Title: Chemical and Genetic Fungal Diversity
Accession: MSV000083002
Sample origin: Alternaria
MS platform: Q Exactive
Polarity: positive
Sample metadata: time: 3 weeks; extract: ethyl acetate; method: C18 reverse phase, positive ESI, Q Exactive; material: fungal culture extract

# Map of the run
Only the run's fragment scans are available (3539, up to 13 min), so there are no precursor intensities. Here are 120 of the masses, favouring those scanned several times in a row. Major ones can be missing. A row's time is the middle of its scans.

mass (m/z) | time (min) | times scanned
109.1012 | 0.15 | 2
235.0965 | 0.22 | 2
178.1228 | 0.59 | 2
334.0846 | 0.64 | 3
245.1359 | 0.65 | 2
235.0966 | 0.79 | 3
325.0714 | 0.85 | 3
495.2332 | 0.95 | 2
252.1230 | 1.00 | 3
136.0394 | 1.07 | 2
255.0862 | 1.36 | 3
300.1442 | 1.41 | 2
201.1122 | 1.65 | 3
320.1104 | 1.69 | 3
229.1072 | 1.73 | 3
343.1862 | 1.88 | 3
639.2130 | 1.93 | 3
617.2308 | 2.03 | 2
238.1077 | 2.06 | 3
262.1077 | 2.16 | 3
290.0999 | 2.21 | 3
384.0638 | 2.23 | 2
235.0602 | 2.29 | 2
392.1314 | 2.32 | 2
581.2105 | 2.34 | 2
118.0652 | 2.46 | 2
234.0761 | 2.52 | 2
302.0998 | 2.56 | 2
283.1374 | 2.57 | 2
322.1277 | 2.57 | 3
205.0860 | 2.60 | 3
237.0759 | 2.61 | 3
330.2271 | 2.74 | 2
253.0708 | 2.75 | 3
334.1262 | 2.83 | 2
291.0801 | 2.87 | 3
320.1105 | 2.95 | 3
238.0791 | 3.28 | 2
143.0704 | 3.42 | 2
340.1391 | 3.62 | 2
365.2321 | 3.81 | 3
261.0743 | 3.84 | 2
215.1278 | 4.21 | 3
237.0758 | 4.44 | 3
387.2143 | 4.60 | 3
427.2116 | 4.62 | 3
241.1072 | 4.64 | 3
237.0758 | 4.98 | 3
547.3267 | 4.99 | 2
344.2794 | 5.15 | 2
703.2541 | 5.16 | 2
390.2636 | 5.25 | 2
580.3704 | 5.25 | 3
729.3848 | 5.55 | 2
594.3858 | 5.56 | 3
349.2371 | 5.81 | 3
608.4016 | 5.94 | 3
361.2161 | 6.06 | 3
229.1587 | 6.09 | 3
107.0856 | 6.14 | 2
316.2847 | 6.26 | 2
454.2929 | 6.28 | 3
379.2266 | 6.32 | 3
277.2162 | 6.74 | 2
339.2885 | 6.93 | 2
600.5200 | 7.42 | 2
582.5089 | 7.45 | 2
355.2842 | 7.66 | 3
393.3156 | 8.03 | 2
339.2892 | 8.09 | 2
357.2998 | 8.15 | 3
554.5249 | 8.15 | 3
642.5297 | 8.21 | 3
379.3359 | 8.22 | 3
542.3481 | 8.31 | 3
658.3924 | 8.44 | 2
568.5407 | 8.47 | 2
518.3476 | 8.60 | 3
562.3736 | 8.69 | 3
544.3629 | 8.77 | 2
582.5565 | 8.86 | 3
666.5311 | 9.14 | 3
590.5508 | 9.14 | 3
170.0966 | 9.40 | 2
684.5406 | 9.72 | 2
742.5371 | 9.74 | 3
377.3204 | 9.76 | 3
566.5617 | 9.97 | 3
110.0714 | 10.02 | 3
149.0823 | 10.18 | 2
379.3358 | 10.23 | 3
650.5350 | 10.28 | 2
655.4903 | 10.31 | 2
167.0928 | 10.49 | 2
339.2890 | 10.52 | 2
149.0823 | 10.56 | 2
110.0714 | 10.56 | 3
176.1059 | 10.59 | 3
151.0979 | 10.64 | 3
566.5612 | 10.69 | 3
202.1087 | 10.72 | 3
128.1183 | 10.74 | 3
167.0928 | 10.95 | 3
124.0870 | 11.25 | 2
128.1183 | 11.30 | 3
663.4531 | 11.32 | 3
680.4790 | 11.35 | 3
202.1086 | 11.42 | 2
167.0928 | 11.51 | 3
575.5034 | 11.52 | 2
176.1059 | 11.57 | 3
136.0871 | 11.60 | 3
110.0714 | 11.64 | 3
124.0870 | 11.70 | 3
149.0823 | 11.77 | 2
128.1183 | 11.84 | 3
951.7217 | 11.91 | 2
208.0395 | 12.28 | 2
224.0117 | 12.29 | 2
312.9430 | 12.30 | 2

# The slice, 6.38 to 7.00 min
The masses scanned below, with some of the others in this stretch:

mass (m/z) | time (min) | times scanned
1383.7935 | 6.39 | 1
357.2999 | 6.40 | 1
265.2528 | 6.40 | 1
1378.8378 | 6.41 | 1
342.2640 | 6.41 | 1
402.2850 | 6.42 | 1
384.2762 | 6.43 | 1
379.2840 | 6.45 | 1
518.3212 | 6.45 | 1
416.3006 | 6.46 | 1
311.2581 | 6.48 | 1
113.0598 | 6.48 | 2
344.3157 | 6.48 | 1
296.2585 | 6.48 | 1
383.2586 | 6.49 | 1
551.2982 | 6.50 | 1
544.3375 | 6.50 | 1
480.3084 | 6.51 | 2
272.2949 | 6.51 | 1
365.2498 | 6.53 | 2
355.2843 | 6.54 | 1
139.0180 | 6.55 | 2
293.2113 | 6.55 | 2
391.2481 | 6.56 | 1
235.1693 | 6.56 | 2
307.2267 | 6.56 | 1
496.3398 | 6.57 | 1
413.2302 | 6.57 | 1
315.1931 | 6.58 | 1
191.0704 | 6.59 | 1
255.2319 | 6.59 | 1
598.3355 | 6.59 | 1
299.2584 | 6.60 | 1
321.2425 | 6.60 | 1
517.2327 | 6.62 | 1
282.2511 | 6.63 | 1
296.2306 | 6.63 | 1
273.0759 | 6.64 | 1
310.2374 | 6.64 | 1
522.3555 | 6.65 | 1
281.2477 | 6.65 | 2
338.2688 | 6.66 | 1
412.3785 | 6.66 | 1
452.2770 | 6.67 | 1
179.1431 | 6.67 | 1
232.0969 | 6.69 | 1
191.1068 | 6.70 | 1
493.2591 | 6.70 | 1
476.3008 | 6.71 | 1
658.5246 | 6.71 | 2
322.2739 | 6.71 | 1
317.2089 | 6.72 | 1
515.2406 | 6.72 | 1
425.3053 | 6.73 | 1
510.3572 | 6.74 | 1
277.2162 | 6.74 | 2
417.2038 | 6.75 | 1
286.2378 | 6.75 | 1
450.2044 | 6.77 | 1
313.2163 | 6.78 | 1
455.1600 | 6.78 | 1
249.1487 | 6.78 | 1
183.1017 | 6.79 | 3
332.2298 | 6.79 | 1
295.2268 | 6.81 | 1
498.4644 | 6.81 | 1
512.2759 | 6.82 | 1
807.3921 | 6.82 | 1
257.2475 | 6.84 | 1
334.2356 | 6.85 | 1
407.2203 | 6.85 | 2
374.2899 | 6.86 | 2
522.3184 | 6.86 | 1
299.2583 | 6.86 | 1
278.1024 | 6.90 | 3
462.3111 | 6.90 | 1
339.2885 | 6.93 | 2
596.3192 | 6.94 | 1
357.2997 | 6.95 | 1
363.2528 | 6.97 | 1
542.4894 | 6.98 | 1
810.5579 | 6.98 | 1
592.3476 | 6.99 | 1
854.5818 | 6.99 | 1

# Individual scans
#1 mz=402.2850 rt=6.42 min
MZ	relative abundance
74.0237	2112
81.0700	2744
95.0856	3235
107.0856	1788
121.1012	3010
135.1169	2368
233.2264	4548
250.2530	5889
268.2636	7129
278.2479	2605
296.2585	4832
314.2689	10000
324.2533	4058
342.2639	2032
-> Ion C21H40NO6+, likely [M+H]+ of C21H39NO6; structure open. Confidence 0.96.

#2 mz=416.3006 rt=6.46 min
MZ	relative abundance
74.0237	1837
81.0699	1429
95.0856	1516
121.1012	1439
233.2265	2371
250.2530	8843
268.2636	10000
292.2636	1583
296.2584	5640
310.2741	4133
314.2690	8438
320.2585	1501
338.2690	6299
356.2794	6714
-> Ion C22H42NO6+, likely [M+H]+ of C22H41NO6; structure open. Confidence 0.99.

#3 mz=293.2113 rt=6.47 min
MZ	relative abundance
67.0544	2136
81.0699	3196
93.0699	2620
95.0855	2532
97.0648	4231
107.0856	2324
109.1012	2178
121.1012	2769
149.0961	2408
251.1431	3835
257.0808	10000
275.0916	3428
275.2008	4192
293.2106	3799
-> Ion formula C18H29O3+; adduct and structure open. Confidence 1.00.

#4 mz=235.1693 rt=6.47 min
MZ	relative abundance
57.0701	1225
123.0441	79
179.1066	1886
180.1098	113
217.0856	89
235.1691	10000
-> [M+H]+ of C15H22O2, probably 3,5-Ditert-butyl-4-hydroxybenzaldehyde, CC(C)(C)c1cc(C=O)cc(C(C)(C)C)c1O. Confidence 0.88.
Possible structures for C15H22O2 [M+H]+ (probability): 3,5-Ditert-butyl-4-hydroxybenzaldehyde, CC(C)(C)c1cc(C=O)cc(C(C)(C)C)c1O (88%) | 3,5-Di-tert-butylsalicylaldehyde, CC(C)(C)c1cc(C=O)c(O)c(C(C)(C)C)c1 (6%) | other (6%)

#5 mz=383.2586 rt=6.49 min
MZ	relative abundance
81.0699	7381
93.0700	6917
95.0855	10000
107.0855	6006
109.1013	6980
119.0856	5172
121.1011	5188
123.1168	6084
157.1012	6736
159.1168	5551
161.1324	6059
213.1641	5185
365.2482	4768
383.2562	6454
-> Tentative composition C25H35O3+. Confidence 0.80.

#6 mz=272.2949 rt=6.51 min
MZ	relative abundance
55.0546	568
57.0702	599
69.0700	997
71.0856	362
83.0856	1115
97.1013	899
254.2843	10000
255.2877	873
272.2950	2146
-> Tentatively the lipid SPB 17:0;O (C17H37NO, [M+H]+). Confidence 0.80.

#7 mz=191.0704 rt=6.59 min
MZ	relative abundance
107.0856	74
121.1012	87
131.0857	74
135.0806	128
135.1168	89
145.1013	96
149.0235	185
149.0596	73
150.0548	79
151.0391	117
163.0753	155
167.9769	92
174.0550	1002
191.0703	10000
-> Likely calcium adduct ion: CaC5H15N2O3+. Confidence 0.74.

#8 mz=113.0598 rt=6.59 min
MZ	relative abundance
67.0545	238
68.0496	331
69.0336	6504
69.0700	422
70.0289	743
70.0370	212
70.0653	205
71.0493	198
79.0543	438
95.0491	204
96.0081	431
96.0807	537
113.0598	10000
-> [M+H-H2O]+ of C6H10O3; best candidate, uncertain: (Hydroxyethyl)methacrylate, C=C(C)C(=O)OCCO. Confidence 0.67.
Possible structures for C6H10O3 [M+H-H2O]+ (probability): (Hydroxyethyl)methacrylate, C=C(C)C(=O)OCCO (67%) | other (33%)

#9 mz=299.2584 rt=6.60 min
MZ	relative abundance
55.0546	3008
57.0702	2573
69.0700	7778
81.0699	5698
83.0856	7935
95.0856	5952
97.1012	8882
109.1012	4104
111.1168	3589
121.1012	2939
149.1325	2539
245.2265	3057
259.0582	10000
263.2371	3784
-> Ion formula C18H35O3+; adduct and structure open. Confidence 1.00.

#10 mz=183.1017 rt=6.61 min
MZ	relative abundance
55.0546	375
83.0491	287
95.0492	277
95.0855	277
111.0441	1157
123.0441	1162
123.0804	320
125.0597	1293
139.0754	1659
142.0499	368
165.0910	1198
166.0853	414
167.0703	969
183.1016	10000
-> Ion C10H15O3+, likely [M+H]+ of C10H14O3; structure open. Confidence 0.87.

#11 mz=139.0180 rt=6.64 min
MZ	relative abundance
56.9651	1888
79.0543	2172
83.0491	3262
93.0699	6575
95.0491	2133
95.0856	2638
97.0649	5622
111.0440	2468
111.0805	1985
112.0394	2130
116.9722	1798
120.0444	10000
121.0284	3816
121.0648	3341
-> Likely calcium adduct ion: CaC4H7N2O+. A better scan would help confirm this. Confidence 0.77.

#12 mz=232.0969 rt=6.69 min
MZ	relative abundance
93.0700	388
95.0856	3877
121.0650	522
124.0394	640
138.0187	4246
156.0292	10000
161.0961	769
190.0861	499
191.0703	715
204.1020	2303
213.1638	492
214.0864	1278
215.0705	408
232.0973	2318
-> Tentative composition C13H14NO3+. Confidence 0.63.
Possible structures for C13H13NO3 [M+H]+ (probability): C=C1NC(=O)C(C(=O)C=CC=CC=CC)=C1O (in silico) (13%) | other (87%)

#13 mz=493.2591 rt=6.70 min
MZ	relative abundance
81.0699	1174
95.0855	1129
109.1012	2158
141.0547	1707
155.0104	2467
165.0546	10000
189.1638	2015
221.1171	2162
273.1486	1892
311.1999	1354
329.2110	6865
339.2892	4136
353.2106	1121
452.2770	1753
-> Tentative composition C30H37O6+. A better scan would help confirm this. Confidence 0.76.

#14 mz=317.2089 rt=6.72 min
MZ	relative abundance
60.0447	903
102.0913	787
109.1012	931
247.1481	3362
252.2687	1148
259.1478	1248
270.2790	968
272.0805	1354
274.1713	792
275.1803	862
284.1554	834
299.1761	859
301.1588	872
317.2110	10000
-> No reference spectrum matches. Formula: undetermined. Low-mass fragments fit 109.1012 C8H13+, 102.0913 C5H12NO+, 60.0447 C2H6NO+.

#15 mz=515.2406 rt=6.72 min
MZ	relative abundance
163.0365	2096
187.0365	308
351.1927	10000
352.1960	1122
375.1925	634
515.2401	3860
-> Ion formula C30H36NaO6+; adduct and structure open. Confidence 0.96.

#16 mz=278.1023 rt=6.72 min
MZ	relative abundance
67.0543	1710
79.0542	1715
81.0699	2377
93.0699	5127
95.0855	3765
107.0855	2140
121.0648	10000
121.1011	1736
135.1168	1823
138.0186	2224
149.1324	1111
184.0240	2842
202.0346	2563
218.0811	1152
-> [M+H]+ of C14H15NO5, probably MCA17-1, CC=CC=CC=CC(O)=C1C(=O)NC(CC(=O)O)C1=O. Confidence 0.71.
Possible structures for C14H15NO5 [M+H]+ (probability): MCA17-1, CC=CC=CC=CC(O)=C1C(=O)NC(CC(=O)O)C1=O (71%) | other (29%)

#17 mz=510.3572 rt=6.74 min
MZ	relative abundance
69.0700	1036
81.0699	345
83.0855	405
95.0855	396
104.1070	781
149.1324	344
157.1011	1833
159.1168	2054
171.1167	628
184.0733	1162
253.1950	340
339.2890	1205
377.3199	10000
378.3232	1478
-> Tentative composition C32H48NO4+. Confidence 0.88.

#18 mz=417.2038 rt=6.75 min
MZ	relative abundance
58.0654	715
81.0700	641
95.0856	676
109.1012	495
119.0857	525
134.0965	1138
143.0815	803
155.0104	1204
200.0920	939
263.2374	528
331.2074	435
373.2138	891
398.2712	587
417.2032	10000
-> Ion C25H30NaO4+, likely [M+Na]+ of C25H30O4; structure open. Another ion of the same compound would help confirm this. Confidence 0.82.

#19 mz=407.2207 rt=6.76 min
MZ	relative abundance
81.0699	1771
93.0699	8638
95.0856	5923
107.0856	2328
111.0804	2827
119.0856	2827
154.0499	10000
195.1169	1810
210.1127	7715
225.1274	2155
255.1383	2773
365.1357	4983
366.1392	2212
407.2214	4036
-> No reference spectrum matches. Ranked ion formulas (unconfirmed): C18H35N2O6S+ 0.81. If right, neutral C18H34N2O6S, [M+H]+. Low-mass fragments fit 154.0499 C7H8NO3+, 119.0856 C9H11+, 111.0804 C7H11O+, 95.0856 C7H11+, 93.0699 C7H9+.

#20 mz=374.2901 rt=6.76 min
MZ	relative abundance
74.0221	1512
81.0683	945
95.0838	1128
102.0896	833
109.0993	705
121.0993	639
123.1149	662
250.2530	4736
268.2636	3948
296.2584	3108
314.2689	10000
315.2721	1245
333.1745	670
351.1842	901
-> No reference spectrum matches. Ranked ion formulas (unconfirmed): C20H40NO5+ 0.22. Neutral losses: C2H4O2 to 314.2689.

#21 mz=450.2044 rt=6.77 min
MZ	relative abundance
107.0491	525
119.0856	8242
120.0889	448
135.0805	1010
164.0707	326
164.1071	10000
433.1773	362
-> Tentative composition C24H33ClNO5+. Another ion of the same compound would help confirm this. Confidence 0.77.

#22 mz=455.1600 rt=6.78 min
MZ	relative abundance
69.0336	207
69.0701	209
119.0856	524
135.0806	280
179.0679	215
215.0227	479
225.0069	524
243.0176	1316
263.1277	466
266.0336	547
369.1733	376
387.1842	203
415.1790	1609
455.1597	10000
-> Ion C24H29ClNaO5+, likely [M+Na]+ of C24H29ClO5; structure open. A better scan would help confirm this. Confidence 0.75.

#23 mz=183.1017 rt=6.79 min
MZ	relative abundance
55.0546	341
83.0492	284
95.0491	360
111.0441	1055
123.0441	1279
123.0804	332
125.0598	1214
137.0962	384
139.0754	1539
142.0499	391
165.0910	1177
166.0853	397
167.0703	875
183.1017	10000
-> Ion C10H15O3+, likely [M+H]+ of C10H14O3; structure open. Confidence 0.86.

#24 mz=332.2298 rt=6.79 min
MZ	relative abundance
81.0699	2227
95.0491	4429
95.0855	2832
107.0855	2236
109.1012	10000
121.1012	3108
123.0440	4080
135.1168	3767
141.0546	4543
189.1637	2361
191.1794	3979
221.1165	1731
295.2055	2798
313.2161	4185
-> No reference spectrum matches. Formula: undetermined. Low-mass fragments fit 135.1168 C10H15+, 123.0440 C7H7O2+, 109.1012 C8H13+, 95.0855 C7H11+, 95.0491 C6H7O+.

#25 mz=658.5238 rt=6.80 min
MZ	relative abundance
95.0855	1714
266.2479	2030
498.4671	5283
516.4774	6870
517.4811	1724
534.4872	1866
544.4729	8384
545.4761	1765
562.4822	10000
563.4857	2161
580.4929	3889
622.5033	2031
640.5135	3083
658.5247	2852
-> Ion C37H72NO8+, likely [M+H]+ of C37H71NO8; structure open. Confidence 0.82.

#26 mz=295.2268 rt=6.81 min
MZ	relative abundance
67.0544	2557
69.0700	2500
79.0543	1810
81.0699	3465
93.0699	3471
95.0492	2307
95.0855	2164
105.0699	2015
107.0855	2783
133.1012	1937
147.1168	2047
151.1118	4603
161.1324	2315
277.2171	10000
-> Tentatively the lipid FA 18:3;O (C18H30O3, [M+H]+). Confidence 0.56.

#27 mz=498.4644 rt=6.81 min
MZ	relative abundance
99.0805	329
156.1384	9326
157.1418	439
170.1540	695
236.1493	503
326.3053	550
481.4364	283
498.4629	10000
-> Ion C29H60N3O3+, likely [M+H]+ of C29H59N3O3; structure open. Confidence 0.73.

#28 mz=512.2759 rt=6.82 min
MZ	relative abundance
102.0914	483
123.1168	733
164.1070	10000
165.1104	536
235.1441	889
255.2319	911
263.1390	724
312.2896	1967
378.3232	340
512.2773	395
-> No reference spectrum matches. Formula: undetermined. Low-mass fragments fit 164.1070 C10H14NO+, 123.1168 C9H15+.

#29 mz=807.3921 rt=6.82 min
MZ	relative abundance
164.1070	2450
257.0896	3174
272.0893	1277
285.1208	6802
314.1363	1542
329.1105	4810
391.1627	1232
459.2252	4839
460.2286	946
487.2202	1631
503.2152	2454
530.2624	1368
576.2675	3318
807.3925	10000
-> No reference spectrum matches. Formula: undetermined. Low-mass fragments fit 164.1070 C10H14NO+.

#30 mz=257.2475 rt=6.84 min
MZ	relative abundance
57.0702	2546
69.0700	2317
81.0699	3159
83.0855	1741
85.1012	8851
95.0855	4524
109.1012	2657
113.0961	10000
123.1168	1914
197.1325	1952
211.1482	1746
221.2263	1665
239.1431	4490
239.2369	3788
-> Ion C16H33O2+, likely [M+H]+ of C16H32O2; structure open. Confidence 0.94.

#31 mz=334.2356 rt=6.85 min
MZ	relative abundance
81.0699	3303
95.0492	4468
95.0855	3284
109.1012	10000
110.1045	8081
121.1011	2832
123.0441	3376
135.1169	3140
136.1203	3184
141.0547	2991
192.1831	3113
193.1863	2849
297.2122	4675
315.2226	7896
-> Ion formula C18H33NNaO3+; adduct and structure open. Another ion of the same compound would help confirm this. Much of the strong signal is not assigned to this ion.

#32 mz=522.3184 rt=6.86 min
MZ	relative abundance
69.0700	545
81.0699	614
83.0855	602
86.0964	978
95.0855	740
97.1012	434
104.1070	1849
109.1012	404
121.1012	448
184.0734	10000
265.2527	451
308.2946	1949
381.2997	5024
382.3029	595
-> Ion formula C25H49NO8P+; adduct and structure open. Confidence 0.99. Likely class: Glycerophospholipids.

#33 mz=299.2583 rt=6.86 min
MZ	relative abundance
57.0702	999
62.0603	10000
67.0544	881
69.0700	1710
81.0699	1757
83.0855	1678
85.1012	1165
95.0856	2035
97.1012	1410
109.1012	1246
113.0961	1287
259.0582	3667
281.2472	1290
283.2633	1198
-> Ion formula C18H35O3+; adduct and structure open. A better scan would help confirm this.

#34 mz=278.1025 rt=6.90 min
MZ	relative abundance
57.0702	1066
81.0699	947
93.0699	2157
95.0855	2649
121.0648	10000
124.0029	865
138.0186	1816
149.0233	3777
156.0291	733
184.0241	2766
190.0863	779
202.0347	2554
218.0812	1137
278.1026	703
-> [M+H]+ of C14H15NO5, probably MCA17-1, CC=CC=CC=CC(O)=C1C(=O)NC(CC(=O)O)C1=O. Confidence 0.72.
Possible structures for C14H15NO5 [M+H]+ (probability): MCA17-1, CC=CC=CC=CC(O)=C1C(=O)NC(CC(=O)O)C1=O (72%) | other (28%)

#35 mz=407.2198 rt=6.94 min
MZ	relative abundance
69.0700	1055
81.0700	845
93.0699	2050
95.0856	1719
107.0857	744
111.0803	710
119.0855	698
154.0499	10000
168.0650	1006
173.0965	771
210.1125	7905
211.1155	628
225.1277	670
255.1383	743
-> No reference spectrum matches. Formula: undetermined. Low-mass fragments fit 154.0499 C7H8NO3+, 95.0856 C7H11+, 93.0699 C7H9+, 81.0700 C6H9+, 69.0700 C5H9+.

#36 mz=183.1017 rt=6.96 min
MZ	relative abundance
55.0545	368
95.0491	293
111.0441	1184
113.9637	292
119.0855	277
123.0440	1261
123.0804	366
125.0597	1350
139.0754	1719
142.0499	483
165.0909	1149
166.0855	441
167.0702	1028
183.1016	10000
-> Ion C10H15O3+, likely [M+H]+ of C10H14O3; structure open. Confidence 0.86.

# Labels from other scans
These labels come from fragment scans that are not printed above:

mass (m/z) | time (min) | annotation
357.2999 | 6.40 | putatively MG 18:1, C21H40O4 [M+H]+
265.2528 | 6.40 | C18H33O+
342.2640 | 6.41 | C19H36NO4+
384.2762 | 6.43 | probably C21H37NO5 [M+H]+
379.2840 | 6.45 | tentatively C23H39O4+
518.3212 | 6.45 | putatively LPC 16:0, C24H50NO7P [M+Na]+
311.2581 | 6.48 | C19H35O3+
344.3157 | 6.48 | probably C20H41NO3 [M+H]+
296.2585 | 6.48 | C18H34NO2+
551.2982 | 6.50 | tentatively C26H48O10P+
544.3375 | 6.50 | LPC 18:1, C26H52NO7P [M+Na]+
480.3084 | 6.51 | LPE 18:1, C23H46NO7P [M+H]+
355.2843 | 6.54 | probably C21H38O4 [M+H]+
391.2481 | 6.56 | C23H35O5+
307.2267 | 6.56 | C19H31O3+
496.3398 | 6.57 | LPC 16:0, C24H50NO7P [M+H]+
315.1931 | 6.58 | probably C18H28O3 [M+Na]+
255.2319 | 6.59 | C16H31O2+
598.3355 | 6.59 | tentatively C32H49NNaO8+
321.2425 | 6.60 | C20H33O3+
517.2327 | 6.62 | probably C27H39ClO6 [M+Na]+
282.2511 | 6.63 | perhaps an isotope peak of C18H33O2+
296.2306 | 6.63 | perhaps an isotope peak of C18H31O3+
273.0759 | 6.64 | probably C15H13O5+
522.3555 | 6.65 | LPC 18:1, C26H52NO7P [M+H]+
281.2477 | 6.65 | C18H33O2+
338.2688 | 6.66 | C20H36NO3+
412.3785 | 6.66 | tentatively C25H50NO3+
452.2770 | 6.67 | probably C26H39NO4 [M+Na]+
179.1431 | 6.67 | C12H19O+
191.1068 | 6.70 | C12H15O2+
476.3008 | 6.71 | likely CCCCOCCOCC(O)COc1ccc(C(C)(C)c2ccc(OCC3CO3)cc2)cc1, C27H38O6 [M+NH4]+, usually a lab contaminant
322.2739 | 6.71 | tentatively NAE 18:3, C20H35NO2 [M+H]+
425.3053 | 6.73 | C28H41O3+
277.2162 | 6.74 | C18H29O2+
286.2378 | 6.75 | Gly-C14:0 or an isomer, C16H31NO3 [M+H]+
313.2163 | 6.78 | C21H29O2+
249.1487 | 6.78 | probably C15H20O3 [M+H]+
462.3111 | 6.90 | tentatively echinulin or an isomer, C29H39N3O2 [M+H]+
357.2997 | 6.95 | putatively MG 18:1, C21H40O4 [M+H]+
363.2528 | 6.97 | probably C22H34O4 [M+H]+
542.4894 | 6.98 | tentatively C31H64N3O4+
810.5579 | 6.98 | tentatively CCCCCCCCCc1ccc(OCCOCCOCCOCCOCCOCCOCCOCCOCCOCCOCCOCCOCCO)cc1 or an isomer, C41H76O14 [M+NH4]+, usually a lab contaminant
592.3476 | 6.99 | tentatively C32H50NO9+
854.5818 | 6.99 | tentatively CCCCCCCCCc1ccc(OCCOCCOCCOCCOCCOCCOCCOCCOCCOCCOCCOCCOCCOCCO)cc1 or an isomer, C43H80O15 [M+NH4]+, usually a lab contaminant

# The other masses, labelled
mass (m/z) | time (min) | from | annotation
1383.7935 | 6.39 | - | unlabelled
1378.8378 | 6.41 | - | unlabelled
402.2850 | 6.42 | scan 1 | probably C21H39NO6 [M+H]+
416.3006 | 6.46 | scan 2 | probably C22H41NO6 [M+H]+
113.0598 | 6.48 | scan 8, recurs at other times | tentatively (Hydroxyethyl)methacrylate, C6H10O3 [M+H-H2O]+, usually a lab contaminant (perhaps background, or a peak's tail)
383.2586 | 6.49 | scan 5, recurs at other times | tentatively C25H35O3+ (perhaps background, or a peak's tail)
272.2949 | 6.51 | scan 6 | tentatively SPB 17:0;O, C17H37NO [M+H]+
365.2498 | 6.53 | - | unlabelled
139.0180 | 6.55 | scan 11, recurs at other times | probably a calcium adduct ion (perhaps background, or a peak's tail)
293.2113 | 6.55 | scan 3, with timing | probably [M+H]+ of the molecule that gives 315.1931 (C18H28O3)
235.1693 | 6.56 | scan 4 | likely 3,5-Ditert-butyl-4-hydroxybenzaldehyde, C15H22O2 [M+H]+, usually a lab contaminant
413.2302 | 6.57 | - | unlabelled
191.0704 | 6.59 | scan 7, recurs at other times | probably a calcium adduct ion (perhaps background, or a peak's tail)
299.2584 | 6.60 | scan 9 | C18H35O3+
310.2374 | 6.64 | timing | probably [M+NH4]+ of the molecule that gives 315.1931 (C18H28O3)
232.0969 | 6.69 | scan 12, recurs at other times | tentatively C13H14NO3+ (perhaps background, or a peak's tail)
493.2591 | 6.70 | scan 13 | tentatively C30H37O6+
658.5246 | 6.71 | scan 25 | probably C37H71NO8 [M+H]+
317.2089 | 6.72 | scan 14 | unlabelled
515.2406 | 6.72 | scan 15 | C30H36NaO6+
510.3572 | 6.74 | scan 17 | tentatively C32H48NO4+
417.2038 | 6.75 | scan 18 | probably C25H30O4 [M+Na]+
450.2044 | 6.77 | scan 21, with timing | probably [M+NH4]+ of the molecule that gives 455.1600 (C24H29ClO5)
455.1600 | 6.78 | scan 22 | probably C24H29ClO5 [M+Na]+
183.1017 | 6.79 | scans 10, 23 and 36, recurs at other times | probably C10H14O3 [M+H]+ (perhaps background, or a peak's tail)
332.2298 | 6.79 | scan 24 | unlabelled
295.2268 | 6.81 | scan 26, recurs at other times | tentatively FA 18:3;O, C18H30O3 [M+H]+ (perhaps background, or a peak's tail)
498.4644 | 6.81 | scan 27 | probably C29H59N3O3 [M+H]+
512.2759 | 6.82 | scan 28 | unlabelled
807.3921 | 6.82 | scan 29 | unlabelled
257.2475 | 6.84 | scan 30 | probably C16H32O2 [M+H]+
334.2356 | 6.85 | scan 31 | probably C18H33NNaO3+ (the spectrum may be mixed)
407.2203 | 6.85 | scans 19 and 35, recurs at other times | unlabelled (perhaps background, or a peak's tail)
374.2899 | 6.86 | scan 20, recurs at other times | unlabelled (perhaps background, or a peak's tail)
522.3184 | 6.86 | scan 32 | C25H49NO8P+
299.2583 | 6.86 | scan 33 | probably C18H35O3+
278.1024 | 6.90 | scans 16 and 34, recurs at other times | likely MCA17-1, C14H15NO5 [M+H]+ (perhaps background, or a peak's tail)
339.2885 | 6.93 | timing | probably [M+H-H2O]+ of the molecule that gives 357.2997 (putatively MG 18:1)
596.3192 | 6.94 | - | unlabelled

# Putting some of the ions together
- At 6.58 min, 3 masses probably come from one molecule, C18H28O3: 315.1931 [M+Na]+, 293.2113 [M+H]+ and 310.2374 [M+NH4]+.
- At 6.78 min, 2 masses probably come from one molecule, C24H29ClO5: 455.1600 [M+Na]+ and 450.2044 [M+NH4]+.
- At 6.95 min, 2 masses probably come from one molecule, putatively MG 18:1 (C21H40O4): 357.2997 [M+H]+ and 339.2885 [M+H-H2O]+.